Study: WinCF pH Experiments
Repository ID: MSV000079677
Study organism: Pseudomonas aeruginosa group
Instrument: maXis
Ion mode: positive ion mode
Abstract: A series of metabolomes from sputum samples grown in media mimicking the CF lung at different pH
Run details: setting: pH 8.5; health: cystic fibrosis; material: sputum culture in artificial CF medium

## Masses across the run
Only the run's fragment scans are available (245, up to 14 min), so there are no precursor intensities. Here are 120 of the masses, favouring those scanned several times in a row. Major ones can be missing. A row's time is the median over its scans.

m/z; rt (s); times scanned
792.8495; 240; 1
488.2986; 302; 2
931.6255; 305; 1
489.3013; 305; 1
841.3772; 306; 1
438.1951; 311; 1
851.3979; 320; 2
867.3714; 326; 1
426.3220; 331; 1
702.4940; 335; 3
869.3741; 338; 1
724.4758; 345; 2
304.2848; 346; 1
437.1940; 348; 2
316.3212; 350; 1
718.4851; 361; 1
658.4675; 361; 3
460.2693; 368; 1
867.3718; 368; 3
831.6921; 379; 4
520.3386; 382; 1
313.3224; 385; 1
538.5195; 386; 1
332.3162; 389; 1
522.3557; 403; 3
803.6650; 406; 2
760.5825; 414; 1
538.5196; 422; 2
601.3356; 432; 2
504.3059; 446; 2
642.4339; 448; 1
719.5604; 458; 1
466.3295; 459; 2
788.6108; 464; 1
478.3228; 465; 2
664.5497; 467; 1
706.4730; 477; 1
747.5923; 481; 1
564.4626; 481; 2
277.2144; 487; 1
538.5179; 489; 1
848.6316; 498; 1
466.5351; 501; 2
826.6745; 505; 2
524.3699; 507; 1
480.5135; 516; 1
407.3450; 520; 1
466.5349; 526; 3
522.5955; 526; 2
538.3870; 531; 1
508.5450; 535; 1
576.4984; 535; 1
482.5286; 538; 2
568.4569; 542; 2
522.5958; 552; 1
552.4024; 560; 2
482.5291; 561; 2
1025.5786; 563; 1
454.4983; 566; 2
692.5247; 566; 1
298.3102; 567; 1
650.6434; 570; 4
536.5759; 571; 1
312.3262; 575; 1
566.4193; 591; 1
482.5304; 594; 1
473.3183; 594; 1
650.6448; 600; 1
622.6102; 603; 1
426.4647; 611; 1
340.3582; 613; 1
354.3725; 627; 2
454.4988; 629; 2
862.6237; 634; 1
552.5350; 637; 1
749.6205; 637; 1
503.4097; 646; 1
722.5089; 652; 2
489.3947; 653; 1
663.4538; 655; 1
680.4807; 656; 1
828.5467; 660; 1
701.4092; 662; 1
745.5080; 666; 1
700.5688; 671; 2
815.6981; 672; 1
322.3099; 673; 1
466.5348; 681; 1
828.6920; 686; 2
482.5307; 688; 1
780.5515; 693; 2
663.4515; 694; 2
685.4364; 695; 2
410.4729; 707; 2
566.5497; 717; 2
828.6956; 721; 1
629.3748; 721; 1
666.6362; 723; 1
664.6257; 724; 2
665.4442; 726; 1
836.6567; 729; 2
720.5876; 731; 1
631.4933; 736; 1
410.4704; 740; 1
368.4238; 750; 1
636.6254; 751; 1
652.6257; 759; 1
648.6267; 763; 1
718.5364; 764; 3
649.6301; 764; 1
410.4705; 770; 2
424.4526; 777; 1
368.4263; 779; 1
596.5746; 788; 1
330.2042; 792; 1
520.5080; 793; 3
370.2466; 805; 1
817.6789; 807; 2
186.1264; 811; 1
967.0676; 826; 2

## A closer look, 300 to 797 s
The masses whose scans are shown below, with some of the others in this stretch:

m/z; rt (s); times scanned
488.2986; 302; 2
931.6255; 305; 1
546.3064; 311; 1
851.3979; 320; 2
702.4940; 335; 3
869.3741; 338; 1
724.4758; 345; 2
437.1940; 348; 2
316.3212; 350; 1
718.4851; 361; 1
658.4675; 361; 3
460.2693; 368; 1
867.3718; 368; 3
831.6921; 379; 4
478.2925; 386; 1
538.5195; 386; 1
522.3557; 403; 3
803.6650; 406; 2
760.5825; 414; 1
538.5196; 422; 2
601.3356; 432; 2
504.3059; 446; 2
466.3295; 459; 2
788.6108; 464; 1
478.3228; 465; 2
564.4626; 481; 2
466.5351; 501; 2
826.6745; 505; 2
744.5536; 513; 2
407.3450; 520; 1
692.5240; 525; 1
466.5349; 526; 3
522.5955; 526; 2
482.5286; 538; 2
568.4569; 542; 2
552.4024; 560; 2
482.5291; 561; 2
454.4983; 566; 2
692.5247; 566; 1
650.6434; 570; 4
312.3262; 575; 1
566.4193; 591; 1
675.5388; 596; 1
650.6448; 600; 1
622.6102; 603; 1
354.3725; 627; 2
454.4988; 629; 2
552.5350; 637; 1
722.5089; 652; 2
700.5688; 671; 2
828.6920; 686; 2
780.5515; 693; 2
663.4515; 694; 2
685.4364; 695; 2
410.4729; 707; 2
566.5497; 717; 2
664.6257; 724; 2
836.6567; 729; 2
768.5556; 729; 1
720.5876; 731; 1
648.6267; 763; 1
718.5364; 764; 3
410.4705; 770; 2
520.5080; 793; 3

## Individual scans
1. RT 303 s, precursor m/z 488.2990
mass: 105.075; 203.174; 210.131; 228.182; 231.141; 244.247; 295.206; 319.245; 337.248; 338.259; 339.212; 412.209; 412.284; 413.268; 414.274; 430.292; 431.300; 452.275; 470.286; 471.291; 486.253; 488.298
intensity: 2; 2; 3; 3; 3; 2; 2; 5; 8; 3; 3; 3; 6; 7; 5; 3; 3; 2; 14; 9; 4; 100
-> glycocholic acid, CC(CCC(=O)NCC(=O)O)C1CCC2C3C(O)CC4CC(O)CCC4(C)C3CC(O)C12C or a close isomer (C26H43NO6, [M+Na]+).
Structure candidates for C26H43NO6 [M+Na]+, most likely first:
  glycocholic acid, CC(CCC(=O)NCC(=O)O)C1CCC2C3C(O)CC4CC(O)CCC4(C)C3CC(O)C12C (16%)
  CC(CCC(=O)NCC(=O)O)C1CCC2C3(O)CCC4CC(O)CCC4(C)C3CC(O)C12C (11%)
  CC(CCC(=O)NCC(=O)O)C1CCC2C3CC(O)C4CC(O)CCC4(C)C3CC(O)C12C (6%)
  none of these (67%)
Fragment ions:
  m/z 488.298 C26H43NNaO6+ precursor
  m/z 470.286 C26H41NNaO5+ (loss of H2O)
  m/z 430.292 C24H41NNaO4+ (loss of C2H2O2)
  m/z 339.212 C17H32NaO5+ (loss of C9H11NO)
  m/z 337.248 C22H34NaO+ (loss of C4H9NO5)
  m/z 319.245 C17H35O5+ (loss of C9H8NNaO)

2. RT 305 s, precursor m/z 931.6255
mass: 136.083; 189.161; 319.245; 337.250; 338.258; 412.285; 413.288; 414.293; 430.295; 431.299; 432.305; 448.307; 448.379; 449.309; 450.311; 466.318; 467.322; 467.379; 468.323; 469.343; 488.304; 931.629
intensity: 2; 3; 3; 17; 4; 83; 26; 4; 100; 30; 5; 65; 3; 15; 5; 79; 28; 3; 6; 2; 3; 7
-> Comes out with scan 1, and the two masses fit one molecule, C26H43NO6, as [M+Na]+ there and [2M+H]+ here. The ion is then C52H87N2O12+.
Fragment ions:
  m/z 931.629 C52H87N2O12+ precursor
  m/z 448.307 C26H42NO5+
  m/z 430.295 C26H40NO4+
  m/z 412.285 C26H38NO3+

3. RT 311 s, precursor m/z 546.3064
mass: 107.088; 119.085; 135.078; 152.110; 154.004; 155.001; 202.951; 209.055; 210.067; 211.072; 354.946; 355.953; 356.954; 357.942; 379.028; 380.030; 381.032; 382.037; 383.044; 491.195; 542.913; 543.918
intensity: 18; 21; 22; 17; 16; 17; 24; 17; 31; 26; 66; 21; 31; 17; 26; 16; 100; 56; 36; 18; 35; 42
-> Low-mass fragments fit 119.085 C9H11+. No formula scored well. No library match.

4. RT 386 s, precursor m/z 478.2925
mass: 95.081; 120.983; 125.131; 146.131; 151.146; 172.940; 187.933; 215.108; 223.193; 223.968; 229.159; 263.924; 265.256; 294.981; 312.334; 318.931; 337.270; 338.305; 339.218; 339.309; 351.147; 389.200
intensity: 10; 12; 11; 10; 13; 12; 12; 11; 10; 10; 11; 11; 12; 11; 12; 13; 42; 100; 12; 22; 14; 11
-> Level 3: LPE 18:2 | C23H44NO7P | [M+H]+.
Fragment ions:
  m/z 338.305 C21H40NO2+ (loss of C2H5O5P)
  m/z 229.159 C16H21O+

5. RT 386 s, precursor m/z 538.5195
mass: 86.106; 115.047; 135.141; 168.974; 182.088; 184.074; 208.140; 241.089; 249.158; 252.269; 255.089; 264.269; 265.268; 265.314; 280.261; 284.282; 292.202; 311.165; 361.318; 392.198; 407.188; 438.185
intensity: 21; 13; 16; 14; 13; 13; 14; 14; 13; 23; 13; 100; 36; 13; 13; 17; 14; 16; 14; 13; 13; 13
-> Level 3: Cer 18:1;O2/16:0 | C34H67NO3 | [M+H]+.
Fragment ions:
  m/z 264.269 C18H34N+
  m/z 252.269 C17H34N+

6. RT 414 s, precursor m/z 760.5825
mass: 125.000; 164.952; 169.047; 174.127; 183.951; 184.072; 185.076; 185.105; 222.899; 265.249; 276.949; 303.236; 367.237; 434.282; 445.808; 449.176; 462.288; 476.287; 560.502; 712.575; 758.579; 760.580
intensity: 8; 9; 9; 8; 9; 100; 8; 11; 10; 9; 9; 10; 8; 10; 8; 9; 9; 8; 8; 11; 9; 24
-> Lipid: PC 34:1 (C42H82NO8P, [M+H]+). Only the total of carbons and double bonds is known.
Fragment ions:
  m/z 760.580 C42H83NO8P+ precursor
  m/z 560.502 C36H66NO3+
  m/z 367.237 C21H36O3P+
  m/z 174.127 C12H16N+
  m/z 125.000 C2H6O4P+

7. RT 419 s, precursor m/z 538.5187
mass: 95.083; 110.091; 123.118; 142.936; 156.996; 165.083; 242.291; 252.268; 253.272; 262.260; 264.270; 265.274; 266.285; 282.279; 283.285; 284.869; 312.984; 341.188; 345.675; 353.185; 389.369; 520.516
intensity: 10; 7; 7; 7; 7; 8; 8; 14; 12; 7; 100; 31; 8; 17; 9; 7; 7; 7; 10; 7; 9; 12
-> [M+H]+ of Cer 18:1;O2/16:0, C34H67NO3 (rule-based lipid annotation). Double-bond positions are not determined.
Fragment ions:
  m/z 282.279 C18H36NO+
  m/z 266.285 C18H36N+
  m/z 252.268 C17H34N+

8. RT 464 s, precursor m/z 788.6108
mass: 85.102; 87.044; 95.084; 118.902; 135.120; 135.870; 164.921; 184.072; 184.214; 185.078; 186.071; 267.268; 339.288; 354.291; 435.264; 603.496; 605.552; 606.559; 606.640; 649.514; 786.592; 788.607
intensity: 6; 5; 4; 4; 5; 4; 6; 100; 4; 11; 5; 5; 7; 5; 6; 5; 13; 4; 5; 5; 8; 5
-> Likely the lipid PC 36:1 (C44H86NO8P, [M+H]+). A better scan would help confirm this.
Fragment ions:
  m/z 788.607 C44H87NO8P+ precursor
  m/z 649.514 C36H74O7P+ (loss of C8H13NO)
  m/z 605.552 C39H73O4+ (loss of C5H14NO4P)
  m/z 339.288 C21H39O3+
  m/z 267.268 C18H35O+
  m/z 95.084 C7H11+
  m/z 87.044 C4H7O2+
  m/z 85.102 C6H13+

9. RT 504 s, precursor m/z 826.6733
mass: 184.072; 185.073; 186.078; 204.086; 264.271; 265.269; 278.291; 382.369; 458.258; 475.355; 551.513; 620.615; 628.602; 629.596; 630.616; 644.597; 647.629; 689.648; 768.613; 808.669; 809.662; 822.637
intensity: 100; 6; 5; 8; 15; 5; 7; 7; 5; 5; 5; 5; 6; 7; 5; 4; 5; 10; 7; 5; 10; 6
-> Lipid: PC O-40:3 (C48H92NO7P, [M+H]+). Sum composition; the individual chains are not resolved.
Fragment ions:
  m/z 809.662 C48H92NO6P+•
  m/z 647.629 C43H83O3+ (loss of C5H10NO4P)
  m/z 644.597 C42H78NO3+ (loss of C6H15O4P)
  m/z 630.616 C42H80NO2+ (loss of C6H13O5P)
  m/z 629.596 C39H82O3P+ (loss of C9H11NO4)
  m/z 628.602 C42H78NO2+ (loss of C6H15O5P)
  m/z 475.355 C26H52O5P+
  m/z 382.369 C24H48NO2+

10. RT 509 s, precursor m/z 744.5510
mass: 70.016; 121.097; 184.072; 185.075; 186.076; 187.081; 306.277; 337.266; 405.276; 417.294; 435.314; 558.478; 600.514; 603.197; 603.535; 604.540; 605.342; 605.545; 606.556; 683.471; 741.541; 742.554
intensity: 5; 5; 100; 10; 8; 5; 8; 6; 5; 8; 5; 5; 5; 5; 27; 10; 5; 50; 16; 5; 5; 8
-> The ion is C41H79NO8P+.
Fragment ions:
  m/z 603.535 C39H71O4+ (loss of C2H8NO4P)
  m/z 600.514 C35H71NO4P+ (loss of C6H8O4)
  m/z 306.277 C20H36NO+

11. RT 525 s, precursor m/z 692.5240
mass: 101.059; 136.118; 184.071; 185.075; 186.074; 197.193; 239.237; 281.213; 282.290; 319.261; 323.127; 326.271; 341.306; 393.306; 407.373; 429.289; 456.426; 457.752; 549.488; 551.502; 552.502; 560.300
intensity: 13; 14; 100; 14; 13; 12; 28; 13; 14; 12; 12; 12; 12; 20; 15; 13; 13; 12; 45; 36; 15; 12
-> Ion formula probably C37H75NO8P+.

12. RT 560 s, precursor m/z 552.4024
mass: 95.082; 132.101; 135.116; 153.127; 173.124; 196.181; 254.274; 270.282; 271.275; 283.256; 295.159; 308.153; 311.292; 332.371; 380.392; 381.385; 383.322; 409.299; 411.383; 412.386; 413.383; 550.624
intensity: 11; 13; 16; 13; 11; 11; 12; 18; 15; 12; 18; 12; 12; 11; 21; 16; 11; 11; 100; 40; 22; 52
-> LPE 23:0, C28H58NO7P, [M+H]+; lysophosphatidylethanolamine by its class-specific fragments. Branching and the place of the chain on the backbone are not determined.
Fragment ions:
  m/z 411.383 C26H51O3+ (loss of C2H8NO4P)
  m/z 311.292 C20H39O2+
  m/z 153.127 C10H17O+
  m/z 135.116 C10H15+
  m/z 132.101 C6H14NO2+

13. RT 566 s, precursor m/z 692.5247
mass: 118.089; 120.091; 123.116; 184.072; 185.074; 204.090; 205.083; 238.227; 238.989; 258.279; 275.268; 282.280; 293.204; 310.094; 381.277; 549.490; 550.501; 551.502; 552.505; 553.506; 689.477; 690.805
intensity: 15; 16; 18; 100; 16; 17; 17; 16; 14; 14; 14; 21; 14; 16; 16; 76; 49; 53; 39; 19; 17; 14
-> The ion is C37H75NO8P+.
Fragment ions:
  m/z 551.502 C35H67O4+ (loss of C2H8NO4P)
  m/z 549.490 C35H65O4+
  m/z 381.277 C19H42O5P+
  m/z 282.280 C18H36NO+
  m/z 258.279 C16H36NO+
  m/z 123.116 C9H15+

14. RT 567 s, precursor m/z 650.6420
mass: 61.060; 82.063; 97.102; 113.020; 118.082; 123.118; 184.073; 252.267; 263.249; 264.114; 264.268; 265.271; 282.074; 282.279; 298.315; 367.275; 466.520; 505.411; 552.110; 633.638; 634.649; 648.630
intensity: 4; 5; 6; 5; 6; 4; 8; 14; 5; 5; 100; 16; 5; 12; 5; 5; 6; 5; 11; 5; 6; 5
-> Lipid: Cer 18:1;O2/24:0 (C42H83NO3, [M+H]+).
Fragment ions:
  m/z 282.279 C18H36NO+
  m/z 264.268 C18H34N+
  m/z 252.267 C17H34N+
  m/z 97.102 C7H13+

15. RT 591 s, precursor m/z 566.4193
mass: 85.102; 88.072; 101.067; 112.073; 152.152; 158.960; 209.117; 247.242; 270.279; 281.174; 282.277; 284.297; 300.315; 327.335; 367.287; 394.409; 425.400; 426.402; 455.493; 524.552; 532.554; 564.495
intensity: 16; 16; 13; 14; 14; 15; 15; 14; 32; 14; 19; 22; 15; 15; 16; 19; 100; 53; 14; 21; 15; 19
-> Fragments are those of a lysophosphatidylethanolamine. Mass fits LPE 24:0, C29H60NO7P, as [M+H]+. The spectrum gives chain length, not branching or attachment site.
Fragment ions:
  m/z 425.400 C27H53O3+ (loss of C2H8NO4P)
  m/z 282.277 C18H36NO+
  m/z 281.174 C16H25O4+
  m/z 270.279 C17H36NO+
  m/z 247.242 C18H31+
  m/z 209.117 C12H17O3+
  m/z 85.102 C6H13+

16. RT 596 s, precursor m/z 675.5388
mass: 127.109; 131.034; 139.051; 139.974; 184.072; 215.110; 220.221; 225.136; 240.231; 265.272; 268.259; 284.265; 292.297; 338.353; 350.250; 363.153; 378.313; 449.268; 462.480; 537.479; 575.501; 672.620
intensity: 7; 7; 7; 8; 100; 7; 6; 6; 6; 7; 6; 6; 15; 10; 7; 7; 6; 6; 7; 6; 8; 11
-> Ion formula probably C37H76N2O6P+. A better scan would help confirm this.

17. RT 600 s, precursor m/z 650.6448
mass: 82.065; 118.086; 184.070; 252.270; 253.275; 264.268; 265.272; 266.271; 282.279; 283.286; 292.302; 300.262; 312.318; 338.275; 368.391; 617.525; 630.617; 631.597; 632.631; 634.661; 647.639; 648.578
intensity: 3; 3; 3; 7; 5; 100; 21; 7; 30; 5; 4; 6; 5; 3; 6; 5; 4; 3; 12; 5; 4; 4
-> Fragments are those of a ceramide. Mass fits Cer 18:1;O2/24:0, C42H83NO3, as [M+H]+.
Fragment ions:
  m/z 632.631 C42H82NO2+ (loss of H2O)
  m/z 282.279 C18H36NO+
  m/z 264.268 C18H34N+
  m/z 252.270 C17H34N+

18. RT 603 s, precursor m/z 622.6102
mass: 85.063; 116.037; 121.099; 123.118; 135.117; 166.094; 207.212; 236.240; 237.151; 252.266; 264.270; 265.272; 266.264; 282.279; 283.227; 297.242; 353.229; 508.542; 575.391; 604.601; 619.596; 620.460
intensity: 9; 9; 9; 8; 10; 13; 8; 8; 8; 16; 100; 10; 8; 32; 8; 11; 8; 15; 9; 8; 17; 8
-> Level 3: Cer 18:1;O2/22:0 | C40H79NO3 | [M+H]+.
Fragment ions:
  m/z 604.601 C40H78NO2+ (loss of H2O)
  m/z 508.542 C34H70NO+ (loss of C6H10O2)
  m/z 297.242 C18H33O3+
  m/z 283.227 C17H31O3+
  m/z 282.279 C18H36NO+
  m/z 264.270 C18H34N+
  m/z 135.117 C10H15+

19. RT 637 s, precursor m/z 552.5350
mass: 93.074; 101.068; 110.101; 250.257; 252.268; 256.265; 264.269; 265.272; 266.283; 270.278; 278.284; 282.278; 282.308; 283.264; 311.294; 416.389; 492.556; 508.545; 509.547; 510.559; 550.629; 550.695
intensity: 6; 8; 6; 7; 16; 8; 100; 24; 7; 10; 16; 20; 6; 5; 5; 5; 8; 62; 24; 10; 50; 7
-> Cer 18:1;O2/17:0, C35H69NO3, [M+H]+; ceramide by its class-specific fragments. Double-bond positions are not determined.
Fragment ions:
  m/z 508.545 C34H70NO+ (loss of CO2)
  m/z 311.294 C20H39O2+
  m/z 283.264 C18H35O2+
  m/z 282.278 C18H36NO+
  m/z 278.284 C19H36N+
  m/z 270.278 C17H36NO+
  m/z 266.283 C18H36N+
  m/z 264.269 C18H34N+
  m/z 252.268 C17H34N+

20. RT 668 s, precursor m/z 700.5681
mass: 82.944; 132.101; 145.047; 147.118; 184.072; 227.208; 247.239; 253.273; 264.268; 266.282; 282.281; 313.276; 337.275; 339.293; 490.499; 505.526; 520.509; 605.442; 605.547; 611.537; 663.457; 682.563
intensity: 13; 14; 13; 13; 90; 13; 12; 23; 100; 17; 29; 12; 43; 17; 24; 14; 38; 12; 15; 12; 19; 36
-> hexosylceramide; HexCer 18:1;O2/16:0; C40H77NO8; [M+H]+. Double-bond positions are not determined.
Fragment ions:
  m/z 682.563 C40H76NO7+ (loss of H2O)
  m/z 605.547 C39H73O4+ (loss of CH5NO4)
  m/z 520.509 C34H66NO2+ (loss of C6H12O6)
  m/z 490.499 C33H64NO+
  m/z 339.293 C24H37N+•
  m/z 337.275 C21H37O3+
  m/z 313.276 C22H35N+•
  m/z 264.268 C18H34N+
  m/z 132.101 C6H14NO2+

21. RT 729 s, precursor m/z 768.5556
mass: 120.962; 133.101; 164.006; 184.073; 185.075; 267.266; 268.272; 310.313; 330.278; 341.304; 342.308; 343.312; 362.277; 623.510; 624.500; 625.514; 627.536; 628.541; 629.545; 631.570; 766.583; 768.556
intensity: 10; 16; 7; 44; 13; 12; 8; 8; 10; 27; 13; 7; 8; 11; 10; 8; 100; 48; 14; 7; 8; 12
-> The ion is C43H79NO8P+. Class: Glycerophospholipids.
Fragment ions:
  m/z 768.556 C43H79NO8P+ precursor
  m/z 627.536 C41H71O4+ (loss of C2H8NO4P)
  m/z 624.500 C40H66NO4+
  m/z 341.304 C21H41O3+
  m/z 330.278 C22H36NO+
  m/z 267.266 C18H35O+
  m/z 133.101 C10H13+

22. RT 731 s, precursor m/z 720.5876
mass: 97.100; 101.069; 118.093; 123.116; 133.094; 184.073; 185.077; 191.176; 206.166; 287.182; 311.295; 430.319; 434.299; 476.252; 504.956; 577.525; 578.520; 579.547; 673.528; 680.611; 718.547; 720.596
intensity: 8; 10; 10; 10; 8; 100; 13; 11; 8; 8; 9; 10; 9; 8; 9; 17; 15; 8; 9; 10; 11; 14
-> ether phosphatidylcholine; PC O-32:0; C40H82NO7P; [M+H]+. Only the total of carbons and double bonds is known.
Fragment ions:
  m/z 720.596 C40H83NO7P+ precursor
  m/z 311.295 C20H39O2+
  m/z 123.116 C9H15+

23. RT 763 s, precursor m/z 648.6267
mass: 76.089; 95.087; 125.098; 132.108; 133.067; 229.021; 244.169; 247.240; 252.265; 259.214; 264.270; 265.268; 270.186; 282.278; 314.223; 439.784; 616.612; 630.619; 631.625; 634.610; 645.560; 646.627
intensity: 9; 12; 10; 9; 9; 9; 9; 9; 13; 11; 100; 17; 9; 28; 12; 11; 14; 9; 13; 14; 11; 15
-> [M+H]+ of Cer 18:1;O2/24:1, C42H81NO3 (rule-based lipid annotation).
Fragment ions:
  m/z 634.610 C41H80NO3+ (loss of CH2)
  m/z 630.619 C42H80NO2+ (loss of H2O)
  m/z 282.278 C18H36NO+
  m/z 264.270 C18H34N+

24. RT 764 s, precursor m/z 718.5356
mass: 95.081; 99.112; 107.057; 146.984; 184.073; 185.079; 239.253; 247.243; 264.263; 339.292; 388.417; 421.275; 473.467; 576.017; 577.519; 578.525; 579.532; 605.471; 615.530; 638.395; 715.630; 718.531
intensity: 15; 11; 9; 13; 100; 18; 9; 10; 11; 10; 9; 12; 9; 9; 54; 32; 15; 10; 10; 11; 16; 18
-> The ion is C39H77NO8P+. Class: Glycerophospholipids.
Fragment ions:
  m/z 718.531 C39H77NO8P+ precursor
  m/z 605.471 C37H66O4P+
  m/z 579.532 C37H71O4+ (loss of C2H6NO4P)
  m/z 578.525 C33H73NO4P+ (loss of C6H4O4)
  m/z 577.519 C37H69O4+ (loss of C2H8NO4P)
  m/z 247.243 C18H31+
  m/z 146.984 C4H4O4P+

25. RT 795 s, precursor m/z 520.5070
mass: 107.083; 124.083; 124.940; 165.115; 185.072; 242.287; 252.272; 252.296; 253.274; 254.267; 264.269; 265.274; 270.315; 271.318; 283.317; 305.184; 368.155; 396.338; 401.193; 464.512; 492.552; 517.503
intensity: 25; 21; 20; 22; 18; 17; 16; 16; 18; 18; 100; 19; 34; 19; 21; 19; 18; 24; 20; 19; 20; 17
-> Level 3: Cer 18:1;O2/16:0 | C34H67NO3 | [M+H-H2O]+. Double-bond positions are not determined.
Fragment ions:
  m/z 270.315 C18H40N+
  m/z 264.269 C18H34N+
  m/z 165.115 C10H15NO+•

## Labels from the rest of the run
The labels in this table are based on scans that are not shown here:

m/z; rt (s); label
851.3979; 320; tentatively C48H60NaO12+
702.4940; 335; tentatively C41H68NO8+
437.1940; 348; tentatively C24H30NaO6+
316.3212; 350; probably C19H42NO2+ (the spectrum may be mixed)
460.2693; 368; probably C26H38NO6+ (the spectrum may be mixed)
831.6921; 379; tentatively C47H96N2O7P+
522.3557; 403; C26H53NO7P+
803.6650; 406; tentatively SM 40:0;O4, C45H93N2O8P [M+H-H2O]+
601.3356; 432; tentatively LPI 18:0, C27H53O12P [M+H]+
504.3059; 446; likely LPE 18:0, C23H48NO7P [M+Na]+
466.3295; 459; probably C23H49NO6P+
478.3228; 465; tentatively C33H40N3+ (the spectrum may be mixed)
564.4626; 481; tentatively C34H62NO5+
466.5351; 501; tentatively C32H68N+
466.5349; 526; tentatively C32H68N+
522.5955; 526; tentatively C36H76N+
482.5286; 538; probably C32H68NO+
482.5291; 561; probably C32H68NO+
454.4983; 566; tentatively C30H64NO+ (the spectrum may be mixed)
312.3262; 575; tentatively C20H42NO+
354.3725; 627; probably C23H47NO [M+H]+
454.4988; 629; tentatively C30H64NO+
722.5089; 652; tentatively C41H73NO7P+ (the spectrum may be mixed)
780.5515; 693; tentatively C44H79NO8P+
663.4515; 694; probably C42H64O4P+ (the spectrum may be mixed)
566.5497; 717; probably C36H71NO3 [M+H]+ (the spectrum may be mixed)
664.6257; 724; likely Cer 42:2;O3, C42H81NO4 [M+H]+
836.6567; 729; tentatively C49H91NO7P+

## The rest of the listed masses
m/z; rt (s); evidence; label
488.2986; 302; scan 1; glycocholic acid or an isomer, C26H43NO6 [M+Na]+
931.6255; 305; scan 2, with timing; probably [2M+H]+ of the molecule that gives 488.2986 (glycocholic acid or an isomer)
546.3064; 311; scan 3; unknown
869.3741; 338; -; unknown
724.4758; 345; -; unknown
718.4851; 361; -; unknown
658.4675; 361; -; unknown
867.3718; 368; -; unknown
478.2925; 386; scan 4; LPE 18:2, C23H44NO7P [M+H]+
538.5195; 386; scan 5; Cer 18:1;O2/16:0, C34H67NO3 [M+H]+
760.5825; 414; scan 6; PC 34:1, C42H82NO8P [M+H]+
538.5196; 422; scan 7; Cer 18:1;O2/16:0, C34H67NO3 [M+H]+
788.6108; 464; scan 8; likely PC 36:1, C44H86NO8P [M+H]+
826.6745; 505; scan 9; PC O-40:3, C48H92NO7P [M+H]+
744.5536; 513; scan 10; C41H79NO8P+
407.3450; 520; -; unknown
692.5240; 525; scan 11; tentatively C37H75NO8P+
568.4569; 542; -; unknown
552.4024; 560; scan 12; LPE 23:0, C28H58NO7P [M+H]+
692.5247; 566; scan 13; C37H75NO8P+
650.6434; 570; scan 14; Cer 18:1;O2/24:0, C42H83NO3 [M+H]+
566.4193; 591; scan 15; LPE 24:0, C29H60NO7P [M+H]+
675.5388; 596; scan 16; tentatively C37H76N2O6P+
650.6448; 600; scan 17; Cer 18:1;O2/24:0, C42H83NO3 [M+H]+
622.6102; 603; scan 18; Cer 18:1;O2/22:0, C40H79NO3 [M+H]+
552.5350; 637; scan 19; Cer 18:1;O2/17:0, C35H69NO3 [M+H]+
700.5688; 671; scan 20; HexCer 18:1;O2/16:0, C40H77NO8 [M+H]+
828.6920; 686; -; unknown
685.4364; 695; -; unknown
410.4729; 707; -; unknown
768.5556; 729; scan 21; C43H79NO8P+
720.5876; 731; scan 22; PC O-32:0, C40H82NO7P [M+H]+
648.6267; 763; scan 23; Cer 18:1;O2/24:1, C42H81NO3 [M+H]+
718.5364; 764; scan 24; C39H77NO8P+
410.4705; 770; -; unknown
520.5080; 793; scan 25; Cer 18:1;O2/16:0, C34H67NO3 [M+H-H2O]+

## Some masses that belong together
- At 302 s, 2 masses probably come from one molecule, glycocholic acid or an isomer (C26H43NO6): 488.2986 [M+Na]+ and 931.6255 [2M+H]+.